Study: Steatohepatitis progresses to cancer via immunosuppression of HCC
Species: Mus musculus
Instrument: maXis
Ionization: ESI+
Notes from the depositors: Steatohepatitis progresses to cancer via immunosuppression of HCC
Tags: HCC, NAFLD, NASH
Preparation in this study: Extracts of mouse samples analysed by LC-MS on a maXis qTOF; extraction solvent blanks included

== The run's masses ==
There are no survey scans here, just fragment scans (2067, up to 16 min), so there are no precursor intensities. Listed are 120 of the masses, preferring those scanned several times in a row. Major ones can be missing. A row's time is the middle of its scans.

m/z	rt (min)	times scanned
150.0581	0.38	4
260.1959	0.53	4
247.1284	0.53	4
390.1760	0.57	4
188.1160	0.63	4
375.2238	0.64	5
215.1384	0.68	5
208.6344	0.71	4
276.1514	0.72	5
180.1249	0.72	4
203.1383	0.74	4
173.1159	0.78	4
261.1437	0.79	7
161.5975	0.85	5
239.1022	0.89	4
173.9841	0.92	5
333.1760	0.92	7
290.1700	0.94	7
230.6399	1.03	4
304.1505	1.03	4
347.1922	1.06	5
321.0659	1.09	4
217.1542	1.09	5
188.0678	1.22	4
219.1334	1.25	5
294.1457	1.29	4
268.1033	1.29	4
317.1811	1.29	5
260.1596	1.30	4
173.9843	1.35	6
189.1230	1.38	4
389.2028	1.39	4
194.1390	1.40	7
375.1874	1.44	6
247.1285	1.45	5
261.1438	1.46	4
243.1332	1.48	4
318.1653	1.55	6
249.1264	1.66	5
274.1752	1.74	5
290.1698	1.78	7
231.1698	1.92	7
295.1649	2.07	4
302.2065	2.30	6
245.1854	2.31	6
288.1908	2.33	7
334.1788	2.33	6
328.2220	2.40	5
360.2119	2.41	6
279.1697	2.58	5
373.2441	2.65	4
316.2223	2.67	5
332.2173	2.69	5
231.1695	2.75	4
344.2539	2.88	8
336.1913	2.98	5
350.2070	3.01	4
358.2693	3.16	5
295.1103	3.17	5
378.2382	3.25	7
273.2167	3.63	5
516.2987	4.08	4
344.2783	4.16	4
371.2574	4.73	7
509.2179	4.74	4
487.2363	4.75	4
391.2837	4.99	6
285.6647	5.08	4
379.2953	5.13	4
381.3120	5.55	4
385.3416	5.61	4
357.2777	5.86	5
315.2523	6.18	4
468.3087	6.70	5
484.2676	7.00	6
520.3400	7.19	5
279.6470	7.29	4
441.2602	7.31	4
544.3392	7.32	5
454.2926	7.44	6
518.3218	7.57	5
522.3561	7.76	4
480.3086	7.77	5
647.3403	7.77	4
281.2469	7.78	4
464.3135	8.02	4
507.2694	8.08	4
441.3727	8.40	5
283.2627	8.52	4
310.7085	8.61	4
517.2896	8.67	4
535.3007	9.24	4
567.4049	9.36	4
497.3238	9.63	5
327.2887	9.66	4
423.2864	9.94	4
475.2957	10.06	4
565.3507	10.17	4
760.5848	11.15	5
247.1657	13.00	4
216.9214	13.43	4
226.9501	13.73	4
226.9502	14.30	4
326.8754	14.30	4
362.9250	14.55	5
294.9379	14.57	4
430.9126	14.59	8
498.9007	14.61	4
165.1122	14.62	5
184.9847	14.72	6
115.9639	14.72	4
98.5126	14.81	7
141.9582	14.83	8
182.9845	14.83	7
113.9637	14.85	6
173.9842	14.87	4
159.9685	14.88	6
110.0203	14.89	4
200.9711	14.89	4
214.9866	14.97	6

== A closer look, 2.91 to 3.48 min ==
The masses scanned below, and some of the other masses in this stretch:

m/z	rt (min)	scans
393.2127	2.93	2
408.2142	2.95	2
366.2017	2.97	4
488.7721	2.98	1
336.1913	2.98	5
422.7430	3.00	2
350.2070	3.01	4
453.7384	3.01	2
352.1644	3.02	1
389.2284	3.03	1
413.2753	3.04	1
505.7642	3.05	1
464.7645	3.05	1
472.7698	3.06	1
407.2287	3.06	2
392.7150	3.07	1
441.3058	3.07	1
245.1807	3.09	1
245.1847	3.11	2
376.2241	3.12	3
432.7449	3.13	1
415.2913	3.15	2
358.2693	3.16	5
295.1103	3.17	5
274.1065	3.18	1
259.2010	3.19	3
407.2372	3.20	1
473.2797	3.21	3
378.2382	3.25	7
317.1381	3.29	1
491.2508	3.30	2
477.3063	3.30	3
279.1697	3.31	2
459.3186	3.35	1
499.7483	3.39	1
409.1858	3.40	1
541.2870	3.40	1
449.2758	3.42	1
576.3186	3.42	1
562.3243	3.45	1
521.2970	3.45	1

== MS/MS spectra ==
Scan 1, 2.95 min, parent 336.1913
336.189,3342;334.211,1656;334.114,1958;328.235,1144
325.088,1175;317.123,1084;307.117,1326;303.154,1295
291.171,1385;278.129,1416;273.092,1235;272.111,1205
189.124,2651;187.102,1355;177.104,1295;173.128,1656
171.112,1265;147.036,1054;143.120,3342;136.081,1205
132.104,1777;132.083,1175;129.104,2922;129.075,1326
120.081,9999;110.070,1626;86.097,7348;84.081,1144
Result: Ion C17H26N3O4+, likely [M+H]+ of C17H25N3O4; structure open.

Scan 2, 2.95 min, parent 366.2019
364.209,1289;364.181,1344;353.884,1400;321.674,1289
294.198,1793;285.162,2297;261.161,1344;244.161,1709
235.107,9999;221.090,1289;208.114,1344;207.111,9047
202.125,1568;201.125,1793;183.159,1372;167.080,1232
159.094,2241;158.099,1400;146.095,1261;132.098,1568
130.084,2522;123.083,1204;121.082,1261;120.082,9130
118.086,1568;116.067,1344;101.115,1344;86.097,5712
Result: Low-mass fragments fit 146.095 C10H12N+, 118.086 C5H12NO2+, 86.097 C5H12N+. Possible markers: 86.097 (leucine or isoleucine immonium).

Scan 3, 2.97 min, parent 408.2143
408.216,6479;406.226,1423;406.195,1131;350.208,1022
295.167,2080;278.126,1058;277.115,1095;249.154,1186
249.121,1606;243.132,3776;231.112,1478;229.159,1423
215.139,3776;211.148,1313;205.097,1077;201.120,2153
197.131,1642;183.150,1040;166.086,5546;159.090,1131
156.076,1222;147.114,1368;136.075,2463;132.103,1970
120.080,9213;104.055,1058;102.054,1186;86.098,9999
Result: Low-mass fragments fit 156.076 C6H10N3O2+, 120.080 C8H10N+, 102.054 C4H8NO2+. Possible markers: 120.080 (phenylalanine immonium).

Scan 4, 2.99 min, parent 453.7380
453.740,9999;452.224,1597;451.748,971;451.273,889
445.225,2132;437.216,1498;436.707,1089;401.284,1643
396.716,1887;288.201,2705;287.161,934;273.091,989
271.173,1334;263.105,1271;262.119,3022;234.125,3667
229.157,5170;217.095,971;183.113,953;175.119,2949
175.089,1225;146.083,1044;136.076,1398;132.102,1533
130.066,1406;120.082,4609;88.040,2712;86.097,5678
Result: Low-mass fragments fit 136.076 C8H10NO+, 132.102 C6H14NO2+, 130.066 C9H8N+. Possible markers: 136.076 (tyrosine immonium), 130.066 (indole methylene).

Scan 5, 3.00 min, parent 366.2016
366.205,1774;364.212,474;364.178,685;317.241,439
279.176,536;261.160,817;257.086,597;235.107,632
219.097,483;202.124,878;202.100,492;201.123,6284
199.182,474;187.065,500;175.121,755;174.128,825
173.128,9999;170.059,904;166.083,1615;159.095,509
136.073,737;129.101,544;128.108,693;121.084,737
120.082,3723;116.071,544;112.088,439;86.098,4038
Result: Tentatively Ser-Leu-Phe, CC(C)CC(NC(=O)C(N)CO)C(=O)NC(Cc1ccccc1)C(=O)O or a related isomer (C18H27N3O5, [M+H]+). (p = 0.52). Class: Polypeptides.
Peak assignments:
  112.088 C5H10N3+
  116.071 C5H10NO2+
  170.059 C11H8NO+
  173.128 C8H17N2O2+
  201.123 C9H17N2O3+
  219.097 C8H15N2O5+
  235.107 C12H15N2O3+
  261.160 C15H21N2O2+
  366.205 precursor
Structure candidates for C18H27N3O5 [M+H]+, most likely first:
  Ser-Leu-Phe, CC(C)CC(NC(=O)C(N)CO)C(=O)NC(Cc1ccccc1)C(=O)O: 0.25
  Ser-Ile-Phe, CCC(C)C(NC(=O)C(N)CO)C(=O)NC(Cc1ccccc1)C(=O)O: 0.07
  none of these: 0.68

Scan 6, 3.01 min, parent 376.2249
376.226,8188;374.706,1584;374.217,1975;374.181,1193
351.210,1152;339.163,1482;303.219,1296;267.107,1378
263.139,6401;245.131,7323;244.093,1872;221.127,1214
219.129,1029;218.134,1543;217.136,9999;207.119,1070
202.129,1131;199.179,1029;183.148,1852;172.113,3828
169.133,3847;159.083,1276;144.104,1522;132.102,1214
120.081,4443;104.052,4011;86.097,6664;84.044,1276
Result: Ion formula probably C17H34N3O4S+. This scan alone may not settle the call. (p = 0.73).
Peak assignments:
  84.044 C4H6NO+
  104.052 C4H10NS+
  120.081 C8H10N+
  132.102 C6H14NO2+
  159.083 C8H15OS+
  169.133 C9H17N2O+
  183.148 C10H19N2O+
  199.179 C11H23N2O+
  217.136 C10H21N2OS+
  245.131 C11H21N2O2S+
  376.226 precursor
Structure candidates for C17H33N3O4S [M+H]+, most likely first:
  Met-Ile-Leu, CCC(C)C(NC(=O)C(N)CCSC)C(=O)NC(CC(C)C)C(=O)O: 0.09
  Met-Leu-Leu, CSCCC(N)C(=O)NC(CC(C)C)C(=O)NC(CC(C)C)C(=O)O: 0.05
  Ile-Met-Leu, CCC(C)C(N)C(=O)NC(CCSC)C(=O)NC(CC(C)C)C(=O)O: 0.05
  Met-Ile-Ile, CCC(C)C(NC(=O)C(NC(=O)C(N)CCSC)C(C)CC)C(=O)O: 0.05
  Leu-Met-Ile, CCC(C)C(NC(=O)C(CCSC)NC(=O)C(N)CC(C)C)C(=O)O: 0.04
  none of these: 0.72

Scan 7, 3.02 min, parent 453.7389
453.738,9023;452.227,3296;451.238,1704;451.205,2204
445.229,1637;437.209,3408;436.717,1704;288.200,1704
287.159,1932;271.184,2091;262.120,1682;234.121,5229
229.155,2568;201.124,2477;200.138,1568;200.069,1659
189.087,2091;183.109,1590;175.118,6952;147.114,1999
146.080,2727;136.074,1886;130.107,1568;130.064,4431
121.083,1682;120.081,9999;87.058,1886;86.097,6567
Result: Low-mass fragments fit 130.064 C9H8N+, 120.081 C8H10N+. Possible markers: 130.064 (indole methylene), 120.081 (phenylalanine immonium).

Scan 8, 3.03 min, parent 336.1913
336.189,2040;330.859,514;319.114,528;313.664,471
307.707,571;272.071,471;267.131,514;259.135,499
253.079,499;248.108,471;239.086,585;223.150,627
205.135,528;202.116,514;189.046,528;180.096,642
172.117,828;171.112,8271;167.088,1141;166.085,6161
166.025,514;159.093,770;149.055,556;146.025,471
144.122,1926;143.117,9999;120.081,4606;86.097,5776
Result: Ion C17H26N3O4+, likely [M+H]+ of C17H25N3O4; structure open. This scan alone may not settle the call. (p = 0.78).
Peak assignments:
  86.097 C5H12N+
  120.081 C8H10N+
  143.117 C7H15N2O+
  149.055 C4H9N2O4+
  166.025 C6H4N3O3+
  171.112 C8H15N2O2+
  336.189 precursor
Structure candidates for C17H25N3O4 [M+H]+, most likely first:
  Gly-Leu-Phe, CC(C)CC(NC(=O)CN)C(=O)NC(Cc1ccccc1)C(=O)O: 0.18
  Leu-Gly-Phe, CC(C)CC(N)C(=O)NCC(=O)NC(Cc1ccccc1)C(=O)O: 0.10
  Phe-Gly-Leu, CC(C)CC(NC(=O)CNC(=O)C(N)Cc1ccccc1)C(=O)O: 0.05
  Gly-Ile-Phe, CCC(C)C(NC(=O)CN)C(=O)NC(Cc1ccccc1)C(=O)O: 0.04
  Ile-Gly-Phe, CCC(C)C(N)C(=O)NCC(=O)NC(Cc1ccccc1)C(=O)O: 0.03
  none of these: 0.60

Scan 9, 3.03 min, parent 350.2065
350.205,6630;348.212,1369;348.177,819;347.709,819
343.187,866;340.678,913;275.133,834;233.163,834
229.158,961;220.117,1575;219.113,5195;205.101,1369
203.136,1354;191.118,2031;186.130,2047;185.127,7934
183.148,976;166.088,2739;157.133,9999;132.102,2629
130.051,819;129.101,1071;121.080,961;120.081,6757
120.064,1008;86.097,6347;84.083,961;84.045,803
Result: Tentatively Ala-Leu-Phe, CC(C)CC(NC(=O)C(C)N)C(=O)NC(Cc1ccccc1)C(=O)O or a related isomer (C18H27N3O4, [M+H]+). (p = 0.52). Class: Polypeptides.
Peak assignments:
  84.045 C4H6NO+
  86.097 C5H12N+
  120.081 C8H10N+
  129.101 C6H13N2O+
  132.102 C6H14NO2+
  157.133 C8H17N2O+
  191.118 C11H15N2O+
  205.101 C16H13+
  219.113 C12H15N2O2+
  229.158 C16H21O+
  233.163 C14H21N2O+
  350.205 precursor
Structure candidates for C18H27N3O4 [M+H]+, most likely first:
  Ala-Leu-Phe, CC(C)CC(NC(=O)C(C)N)C(=O)NC(Cc1ccccc1)C(=O)O: 0.40
  Ala-Ile-Phe, CCC(C)C(NC(=O)C(C)N)C(=O)NC(Cc1ccccc1)C(=O)O: 0.04
  Ala-Phe-Leu, CC(C)CC(NC(=O)C(Cc1ccccc1)NC(=O)C(C)N)C(=O)O: 0.03
  none of these: 0.53

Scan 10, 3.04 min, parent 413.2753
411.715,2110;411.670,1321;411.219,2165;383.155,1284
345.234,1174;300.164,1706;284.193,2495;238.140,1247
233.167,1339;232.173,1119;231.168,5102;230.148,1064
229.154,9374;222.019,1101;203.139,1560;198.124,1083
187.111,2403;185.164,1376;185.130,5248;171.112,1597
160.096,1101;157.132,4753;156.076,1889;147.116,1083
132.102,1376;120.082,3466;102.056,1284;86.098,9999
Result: Ion formula probably C20H37N4O5+.

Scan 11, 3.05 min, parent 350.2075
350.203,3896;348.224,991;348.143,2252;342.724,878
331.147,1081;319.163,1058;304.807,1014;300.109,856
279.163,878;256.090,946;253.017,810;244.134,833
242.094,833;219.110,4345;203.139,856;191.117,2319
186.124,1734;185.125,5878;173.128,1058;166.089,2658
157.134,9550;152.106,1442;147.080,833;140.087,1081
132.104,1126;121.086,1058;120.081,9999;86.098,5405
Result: Tentatively Phe-Ala-Leu, CC(C)CC(NC(=O)C(C)NC(=O)C(N)Cc1ccccc1)C(=O)O or a related isomer (C18H27N3O4, [M+H]+). This scan alone may not settle the call. (p = 0.54).
Peak assignments:
  120.081 C8H10N+
  147.080 C10H11O+
  152.106 C9H14NO+
  157.134 C8H17N2O+
  173.128 C8H17N2O2+
  186.124 C8H16N3O2+
  191.117 C11H15N2O+
  203.139 C9H19N2O3+
  319.163 C17H23N2O4+
  350.203 precursor
Structure candidates for C18H27N3O4 [M+H]+, most likely first:
  Phe-Ala-Leu, CC(C)CC(NC(=O)C(C)NC(=O)C(N)Cc1ccccc1)C(=O)O: 0.13
  Phe-Ala-Ile, CCC(C)C(NC(=O)C(C)NC(=O)C(N)Cc1ccccc1)C(=O)O: 0.08
  Ala-Phe-Leu, CC(C)CC(NC(=O)C(Cc1ccccc1)NC(=O)C(C)N)C(=O)O: 0.05
  Leu-Ala-Phe, CC(C)CC(N)C(=O)NC(C)C(=O)NC(Cc1ccccc1)C(=O)O: 0.05
  Ala-Leu-Phe, CC(C)CC(NC(=O)C(C)N)C(=O)NC(Cc1ccccc1)C(=O)O: 0.04
  none of these: 0.65

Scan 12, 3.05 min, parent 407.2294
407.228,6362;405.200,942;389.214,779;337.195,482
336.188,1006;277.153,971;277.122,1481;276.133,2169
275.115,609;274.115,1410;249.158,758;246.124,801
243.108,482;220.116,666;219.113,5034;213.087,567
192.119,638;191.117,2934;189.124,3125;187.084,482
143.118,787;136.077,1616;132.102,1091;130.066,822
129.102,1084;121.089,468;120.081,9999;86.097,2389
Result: Ion C20H31N4O5+, likely [M+H]+ of C20H30N4O5; structure open. (p = 0.91). Class: Polypeptides.
Peak assignments:
  86.097 C5H12N+
  120.081 C8H10N+
  129.102 C6H13N2O+
  130.066 C9H8N+
  132.102 C6H14NO2+
  143.118 C7H15N2O+
  191.117 C11H15N2O+
  213.087 C9H13N2O4+
  219.113 C12H15N2O2+
  243.108 C9H15N4O4+
  249.158 C14H21N2O2+
  276.133 C14H18N3O3+
  277.153 C15H21N2O3+
  407.228 precursor
Structure candidates for C20H30N4O5 [M+H]+, most likely first:
  CCC(C)C(NC(=O)CNC(=O)C(Cc1ccccc1)NC(=O)C(C)N)C(=O)O (in silico): 0.10
  CC(C)CC(NC(=O)CNC(=O)C(Cc1ccccc1)NC(=O)C(C)N)C(=O)O (in silico): 0.03
  none of these: 0.87

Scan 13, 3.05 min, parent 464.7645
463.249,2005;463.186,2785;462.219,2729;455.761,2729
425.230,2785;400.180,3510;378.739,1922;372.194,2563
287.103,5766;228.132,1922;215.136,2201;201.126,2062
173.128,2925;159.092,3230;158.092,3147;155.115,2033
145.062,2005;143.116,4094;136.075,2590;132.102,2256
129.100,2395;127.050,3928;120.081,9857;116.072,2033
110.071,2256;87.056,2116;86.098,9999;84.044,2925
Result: Low-mass fragments fit 127.050 C5H7N2O2+, 120.081 C8H10N+, 87.056 C3H7N2O+, 84.044 C4H6NO+. Possible markers: 120.081 (phenylalanine immonium), 84.044 (glutamate or glutamine fragment).

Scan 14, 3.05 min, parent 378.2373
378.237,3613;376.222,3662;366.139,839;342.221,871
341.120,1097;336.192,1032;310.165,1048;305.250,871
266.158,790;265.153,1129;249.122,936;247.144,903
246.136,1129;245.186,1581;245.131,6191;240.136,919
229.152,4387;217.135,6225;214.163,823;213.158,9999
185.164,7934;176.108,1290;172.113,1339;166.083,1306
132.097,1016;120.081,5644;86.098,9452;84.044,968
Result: Composition C20H32N3O4+; not identified further.

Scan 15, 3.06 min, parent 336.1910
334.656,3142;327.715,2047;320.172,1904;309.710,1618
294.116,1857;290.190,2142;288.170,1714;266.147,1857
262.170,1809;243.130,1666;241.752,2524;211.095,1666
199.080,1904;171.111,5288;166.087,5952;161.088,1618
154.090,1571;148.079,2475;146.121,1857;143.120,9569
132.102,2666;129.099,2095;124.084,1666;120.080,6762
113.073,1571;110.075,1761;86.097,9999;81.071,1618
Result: Ion C17H26N3O4+, likely [M+H]+ of C17H25N3O4; structure open.

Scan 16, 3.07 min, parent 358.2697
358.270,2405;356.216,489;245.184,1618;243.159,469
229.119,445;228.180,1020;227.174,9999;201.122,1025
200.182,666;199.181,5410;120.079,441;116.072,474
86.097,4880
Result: Composition C18H36N3O4+; not identified further. This scan alone may not settle the call. (p = 0.94).
Peak assignments:
  199.181 C11H23N2O+
  201.122 C9H17N2O3+
  227.174 C12H23N2O2+
  243.159 C13H23O4+
  358.270 precursor
Structure candidates for C18H35N3O4 [M+H]+, most likely first:
  Leu-leu-leu, CC(C)CC(N)C(=O)NC(CC(C)C)C(=O)NC(CC(C)C)C(=O)O: 0.15
  Ile-Ile-Ile, CCC(C)C(N)C(=O)NC(C(=O)NC(C(=O)O)C(C)CC)C(C)CC: 0.09
  Leu-Ile-Ile, CCC(C)C(NC(=O)C(NC(=O)C(N)CC(C)C)C(C)CC)C(=O)O: 0.05
  Leu-Leu-Ile, CCC(C)C(NC(=O)C(CC(C)C)NC(=O)C(N)CC(C)C)C(=O)O: 0.05
  Leu-Ile-Leu, CCC(C)C(NC(=O)C(N)CC(C)C)C(=O)NC(CC(C)C)C(=O)O: 0.04
  none of these: 0.62

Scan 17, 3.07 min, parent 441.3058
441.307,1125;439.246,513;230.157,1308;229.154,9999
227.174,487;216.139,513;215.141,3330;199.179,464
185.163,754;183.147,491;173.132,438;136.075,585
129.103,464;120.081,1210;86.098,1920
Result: Ion C22H41N4O5+, likely [M+H]+ of C22H40N4O5; structure open. (p = 0.95).
Peak assignments:
  120.081 C8H10N+
  129.103 C6H13N2O+
  136.075 C8H10NO+
  173.132 C13H17+
  199.179 C11H23N2O+
  215.141 C13H17N3+•
  216.139 C14H18NO+
  227.174 C12H23N2O2+
  229.154 C11H21N2O3+
  441.307 precursor

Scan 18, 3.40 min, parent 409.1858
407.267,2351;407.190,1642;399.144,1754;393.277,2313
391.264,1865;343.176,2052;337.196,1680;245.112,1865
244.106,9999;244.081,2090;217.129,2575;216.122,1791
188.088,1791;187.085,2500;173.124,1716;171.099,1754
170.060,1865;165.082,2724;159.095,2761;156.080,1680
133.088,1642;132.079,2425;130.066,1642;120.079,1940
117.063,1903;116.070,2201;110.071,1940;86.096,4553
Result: Low-mass fragments fit 156.080 C11H10N+, 116.070 C5H10NO2+, 110.071 C5H8N3+, 86.096 C5H12N+. Possible markers: 110.071 (histidine immonium), 86.096 (leucine or isoleucine immonium).

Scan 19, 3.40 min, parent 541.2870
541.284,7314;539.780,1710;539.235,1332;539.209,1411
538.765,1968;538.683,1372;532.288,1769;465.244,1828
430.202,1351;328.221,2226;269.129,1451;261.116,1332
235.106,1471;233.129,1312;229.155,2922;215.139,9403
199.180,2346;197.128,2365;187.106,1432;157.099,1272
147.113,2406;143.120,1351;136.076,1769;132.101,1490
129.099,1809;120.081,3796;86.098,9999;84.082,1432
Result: Low-mass fragments fit 120.081 C8H10N+. Possible markers: 120.081 (phenylalanine immonium).

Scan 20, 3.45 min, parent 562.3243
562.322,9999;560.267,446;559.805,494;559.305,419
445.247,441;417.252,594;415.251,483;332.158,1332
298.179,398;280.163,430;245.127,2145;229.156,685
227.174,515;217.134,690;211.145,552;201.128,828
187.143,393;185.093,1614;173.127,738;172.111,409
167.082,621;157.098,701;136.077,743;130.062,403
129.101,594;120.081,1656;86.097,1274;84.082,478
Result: Ion formula probably C28H44N5O7+. Another ion of the same compound would help confirm this. (p = 0.65).
Peak assignments:
  86.097 C5H12N+
  120.081 C8H10N+
  130.062 C4H8N3O2+
  167.082 C8H11N2O2+
  172.111 C12H14N+
  185.093 C8H13N2O3+
  187.143 C9H19N2O2+
  201.128 C14H17O+
  211.145 C11H19N2O2+
  217.134 C13H17N2O+
  227.174 C12H23N2O2+
  229.156 C11H21N2O3+
  298.179 C19H24NO2+
  417.252 C27H33N2O2+
  562.322 precursor

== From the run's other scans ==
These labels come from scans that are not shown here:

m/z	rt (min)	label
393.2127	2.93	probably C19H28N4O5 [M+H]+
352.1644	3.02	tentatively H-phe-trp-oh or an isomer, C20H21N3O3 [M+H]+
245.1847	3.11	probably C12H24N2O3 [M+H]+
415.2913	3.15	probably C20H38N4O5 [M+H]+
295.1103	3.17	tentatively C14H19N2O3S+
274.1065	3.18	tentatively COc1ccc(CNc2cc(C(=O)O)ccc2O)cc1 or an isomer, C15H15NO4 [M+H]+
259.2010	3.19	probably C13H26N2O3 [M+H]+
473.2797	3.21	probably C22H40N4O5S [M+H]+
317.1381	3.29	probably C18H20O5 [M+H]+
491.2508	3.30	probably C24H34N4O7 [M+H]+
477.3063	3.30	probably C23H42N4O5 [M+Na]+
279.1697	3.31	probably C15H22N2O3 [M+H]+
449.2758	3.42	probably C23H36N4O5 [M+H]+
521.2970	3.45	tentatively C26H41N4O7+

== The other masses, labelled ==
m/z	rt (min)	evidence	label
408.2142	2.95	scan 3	unknown
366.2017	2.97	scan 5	tentatively Ser-Leu-Phe or an isomer, C18H27N3O5 [M+H]+
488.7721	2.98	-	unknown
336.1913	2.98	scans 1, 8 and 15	probably C17H25N3O4 [M+H]+
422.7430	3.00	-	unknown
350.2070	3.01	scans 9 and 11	tentatively Ala-Leu-Phe or an isomer, C18H27N3O4 [M+H]+
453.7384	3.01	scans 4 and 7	unknown
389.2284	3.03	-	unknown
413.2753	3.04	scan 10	tentatively C20H37N4O5+
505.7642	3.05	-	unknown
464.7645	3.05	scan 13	unknown
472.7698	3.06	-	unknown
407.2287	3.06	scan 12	probably C20H30N4O5 [M+H]+
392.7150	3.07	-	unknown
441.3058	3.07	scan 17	probably C22H40N4O5 [M+H]+
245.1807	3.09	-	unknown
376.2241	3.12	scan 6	tentatively C17H34N3O4S+
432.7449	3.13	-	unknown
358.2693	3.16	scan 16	probably C18H36N3O4+
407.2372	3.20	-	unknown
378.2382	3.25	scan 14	probably C20H32N3O4+
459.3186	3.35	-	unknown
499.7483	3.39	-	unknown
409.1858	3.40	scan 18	unknown
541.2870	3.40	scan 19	unknown
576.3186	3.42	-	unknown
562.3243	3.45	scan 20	tentatively C28H44N5O7+